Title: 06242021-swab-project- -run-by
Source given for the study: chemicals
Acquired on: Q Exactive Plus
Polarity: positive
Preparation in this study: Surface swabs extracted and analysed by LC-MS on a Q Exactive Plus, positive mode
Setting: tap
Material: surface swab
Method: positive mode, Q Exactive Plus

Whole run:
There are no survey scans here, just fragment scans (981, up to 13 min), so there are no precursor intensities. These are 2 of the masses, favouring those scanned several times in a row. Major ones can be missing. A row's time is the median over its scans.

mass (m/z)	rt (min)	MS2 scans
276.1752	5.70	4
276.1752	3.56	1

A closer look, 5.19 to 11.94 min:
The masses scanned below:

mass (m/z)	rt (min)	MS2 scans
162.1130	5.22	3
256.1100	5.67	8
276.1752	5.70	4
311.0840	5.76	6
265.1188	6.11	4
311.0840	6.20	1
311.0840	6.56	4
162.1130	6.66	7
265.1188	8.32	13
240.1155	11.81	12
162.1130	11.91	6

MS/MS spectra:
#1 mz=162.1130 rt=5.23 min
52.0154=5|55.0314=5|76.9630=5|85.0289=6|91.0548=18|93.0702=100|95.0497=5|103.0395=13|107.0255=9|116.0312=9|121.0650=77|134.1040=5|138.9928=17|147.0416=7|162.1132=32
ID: Composition C7H16NO3+; not identified further.

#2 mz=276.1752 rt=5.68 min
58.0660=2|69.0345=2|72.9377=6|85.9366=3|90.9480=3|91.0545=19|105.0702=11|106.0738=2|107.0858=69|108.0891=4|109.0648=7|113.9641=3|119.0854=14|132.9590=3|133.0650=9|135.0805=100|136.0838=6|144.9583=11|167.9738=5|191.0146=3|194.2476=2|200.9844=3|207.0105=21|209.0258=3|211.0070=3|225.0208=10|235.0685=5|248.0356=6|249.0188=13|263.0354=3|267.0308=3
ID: Composition C20H22N+; not identified further. A better scan would help confirm this. Some main peaks are unassigned, so the spectrum may be mixed.

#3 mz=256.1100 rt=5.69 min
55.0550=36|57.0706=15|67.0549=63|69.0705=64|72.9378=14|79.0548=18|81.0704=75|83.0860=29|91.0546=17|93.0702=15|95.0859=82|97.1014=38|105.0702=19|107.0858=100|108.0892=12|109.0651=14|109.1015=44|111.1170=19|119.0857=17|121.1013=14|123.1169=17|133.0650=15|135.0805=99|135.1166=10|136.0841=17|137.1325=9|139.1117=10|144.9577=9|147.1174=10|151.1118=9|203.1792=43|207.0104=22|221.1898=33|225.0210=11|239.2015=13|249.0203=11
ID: Formula candidates: C13H19ClNO2+, score 0.11. Small ions: 151.1118 C10H15O+, 147.1174 C11H15+, 139.1117 C9H15O+, 137.1325 C10H17+, 135.1166 C10H15+, 135.0805 C9H11O+, 123.1169 C9H15+, 121.1013 C9H13+, 119.0857 C9H11+, 111.1170 C8H15+, 109.1015 C8H13+, 109.0651 C7H9O+, 107.0858 C8H11+, 105.0702 C8H9+, 97.1014 C7H13+, 95.0859 C7H11+, 93.0702 C7H9+, 91.0546 C7H7+, 83.0860 C6H11+. Often a marker: 91.0546 (benzyl or tropylium); isomers are possible.

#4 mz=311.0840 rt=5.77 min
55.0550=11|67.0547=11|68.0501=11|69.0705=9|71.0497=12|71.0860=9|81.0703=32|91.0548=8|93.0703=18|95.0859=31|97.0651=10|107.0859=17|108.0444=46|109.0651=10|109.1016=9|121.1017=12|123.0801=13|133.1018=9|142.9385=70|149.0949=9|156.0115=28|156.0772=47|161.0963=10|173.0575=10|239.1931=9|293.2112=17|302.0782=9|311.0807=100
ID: Small ions: 109.1016 C8H13+, 109.0651 C7H9O+, 108.0444 C6H6NO+, 107.0859 C8H11+, 97.0651 C6H9O+, 95.0859 C7H11+, 93.0703 C7H9+, 81.0703 C6H9+, 71.0860 C5H11+, 67.0547 C5H7+.

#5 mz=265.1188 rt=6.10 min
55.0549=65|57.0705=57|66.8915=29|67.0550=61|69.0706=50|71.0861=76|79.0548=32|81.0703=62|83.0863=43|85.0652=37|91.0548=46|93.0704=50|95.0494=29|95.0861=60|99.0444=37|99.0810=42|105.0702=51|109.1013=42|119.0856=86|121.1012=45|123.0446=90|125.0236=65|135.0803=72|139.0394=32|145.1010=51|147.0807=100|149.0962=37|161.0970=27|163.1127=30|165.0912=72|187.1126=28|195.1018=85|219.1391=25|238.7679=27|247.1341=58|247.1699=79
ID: Ion formula probably C13H17N2O4+.
Fragment ions: 55.0549 = C4H7+ | 57.0705 = C4H9+ | 67.0550 = C5H7+ | 69.0706 = C5H9+ | 71.0861 = C5H11+ | 79.0548 = C6H7+ | 81.0703 = C6H9+ | 83.0863 = C6H11+ | 85.0652 = C5H9O+ | 91.0548 = C7H7+ | 93.0704 = C7H9+ | 95.0494 = C6H7O+ | 95.0861 = C7H11+ | 99.0444 = C5H7O2+ | 99.0810 = C6H11O+ | 105.0702 = C8H9+ | 109.1013 = C8H13+ | 119.0856 = C9H11+ | 121.1012 = C9H13+ | 123.0446 = C7H7O2+ | 125.0236 = C6H5O3+ | 135.0803 = C9H11O+ | 139.0394 = C7H7O3+ | 145.1010 = C11H13+ | 147.0807 = C10H11O+ | 149.0962 = C10H13O+ | 161.0970 = C11H13O+ | 163.1127 = C11H15O+ | 165.0912 = C10H13O2+ | 195.1018 = C11H15O3+ (C2H2N2O lost)

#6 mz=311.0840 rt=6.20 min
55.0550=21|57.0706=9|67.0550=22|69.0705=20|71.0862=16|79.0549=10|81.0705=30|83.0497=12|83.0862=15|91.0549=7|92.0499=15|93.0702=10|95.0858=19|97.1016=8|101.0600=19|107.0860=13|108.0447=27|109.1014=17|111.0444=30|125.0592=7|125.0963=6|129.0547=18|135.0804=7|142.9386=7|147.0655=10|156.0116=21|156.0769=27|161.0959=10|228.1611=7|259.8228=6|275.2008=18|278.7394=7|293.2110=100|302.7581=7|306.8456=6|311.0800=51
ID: Small ions: 147.0655 C6H11O4+, 129.0547 C6H9O3+, 111.0444 C6H7O2+, 109.1014 C8H13+, 108.0447 C6H6NO+, 107.0860 C8H11+, 101.0600 C5H9O2+, 97.1016 C7H13+, 95.0858 C7H11+, 93.0702 C7H9+, 92.0499 C6H6N+, 83.0497 C5H7O+.

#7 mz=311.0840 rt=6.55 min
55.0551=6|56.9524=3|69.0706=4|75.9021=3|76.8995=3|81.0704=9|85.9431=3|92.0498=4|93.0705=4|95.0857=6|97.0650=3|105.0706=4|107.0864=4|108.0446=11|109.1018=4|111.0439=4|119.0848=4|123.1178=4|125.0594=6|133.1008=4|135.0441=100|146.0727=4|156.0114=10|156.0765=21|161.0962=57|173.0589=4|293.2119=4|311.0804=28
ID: Small ions: 125.0594 C7H9O2+, 108.0446 C6H6NO+, 95.0857 C7H11+, 81.0704 C6H9+.

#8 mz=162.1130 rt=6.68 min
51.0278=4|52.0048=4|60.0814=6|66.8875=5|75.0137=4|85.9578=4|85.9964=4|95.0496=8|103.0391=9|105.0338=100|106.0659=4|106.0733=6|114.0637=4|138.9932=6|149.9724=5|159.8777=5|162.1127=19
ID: Ion formula probably C7H16NO3+. Some main peaks are unassigned, so the spectrum may be mixed.

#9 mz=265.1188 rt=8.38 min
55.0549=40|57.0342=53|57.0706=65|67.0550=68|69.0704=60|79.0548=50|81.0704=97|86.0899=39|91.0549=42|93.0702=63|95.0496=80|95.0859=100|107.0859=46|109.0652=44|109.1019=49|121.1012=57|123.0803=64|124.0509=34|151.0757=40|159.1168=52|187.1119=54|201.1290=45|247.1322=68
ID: Ion formula probably C13H17N2O4+.
Fragment ions: 55.0549 = C4H7+ | 57.0342 = C3H5O+ | 57.0706 = C4H9+ | 67.0550 = C5H7+ | 69.0704 = C5H9+ | 79.0548 = C6H7+ | 81.0704 = C6H9+ | 91.0549 = C7H7+ | 93.0702 = C7H9+ | 95.0496 = C6H7O+ | 95.0859 = C7H11+ | 107.0859 = C8H11+ | 109.0652 = C7H9O+ | 109.1019 = C8H13+ | 121.1012 = C9H13+ | 123.0803 = C8H11O+ | 151.0757 = C9H11O2+ | 159.1168 = C12H15+
Candidates for C13H16N2O4 [M+H]+, with the chance of each: tert-butyl 5-nitro-1,3-dihydroisoindole-2-carboxylate, CC(C)(C)OC(=O)N1Cc2ccc([N+](=O)[O-])cc2C1 (19%) | something else (81%)

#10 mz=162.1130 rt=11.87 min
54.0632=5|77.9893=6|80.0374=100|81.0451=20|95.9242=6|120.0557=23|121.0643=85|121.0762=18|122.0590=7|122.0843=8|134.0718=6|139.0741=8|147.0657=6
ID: Ion formula probably C7H16NO3+. A better scan would help confirm this. Some main peaks are unassigned, so the spectrum may be mixed.

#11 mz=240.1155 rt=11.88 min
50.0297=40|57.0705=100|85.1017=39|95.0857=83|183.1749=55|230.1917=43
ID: Ion formula probably C13H19ClNO+.
Fragment ions: 57.0705 = C4H9+ | 85.1017 = C6H13+ | 95.0857 = C7H11+

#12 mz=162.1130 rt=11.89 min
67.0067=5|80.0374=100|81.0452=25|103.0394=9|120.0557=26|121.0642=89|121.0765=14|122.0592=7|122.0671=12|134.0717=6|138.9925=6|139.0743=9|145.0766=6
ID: Ion formula probably C7H16NO3+. A better scan would help confirm this. Some main peaks are unassigned, so the spectrum may be mixed.

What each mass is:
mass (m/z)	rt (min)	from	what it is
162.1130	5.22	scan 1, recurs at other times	probably C7H16NO3+ (perhaps background, or a peak's tail)
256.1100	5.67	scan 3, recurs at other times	no label (perhaps background, or a peak's tail)
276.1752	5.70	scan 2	probably C20H22N+ (the spectrum may be mixed)
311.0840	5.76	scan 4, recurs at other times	no label (perhaps background, or a peak's tail)
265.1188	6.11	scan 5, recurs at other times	tentatively C13H17N2O4+ (perhaps background, or a peak's tail)
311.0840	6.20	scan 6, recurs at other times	no label (perhaps background, or a peak's tail)
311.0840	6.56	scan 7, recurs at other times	no label (perhaps background, or a peak's tail)
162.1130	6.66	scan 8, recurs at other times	tentatively C7H16NO3+ (the spectrum may be mixed) (perhaps background, or a peak's tail)
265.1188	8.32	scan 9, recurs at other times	tentatively C13H17N2O4+ (perhaps background, or a peak's tail)
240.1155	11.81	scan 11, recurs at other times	tentatively C13H19ClNO+ (perhaps background, or a peak's tail)
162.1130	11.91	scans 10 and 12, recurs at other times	tentatively C7H16NO3+ (the spectrum may be mixed) (perhaps background, or a peak's tail)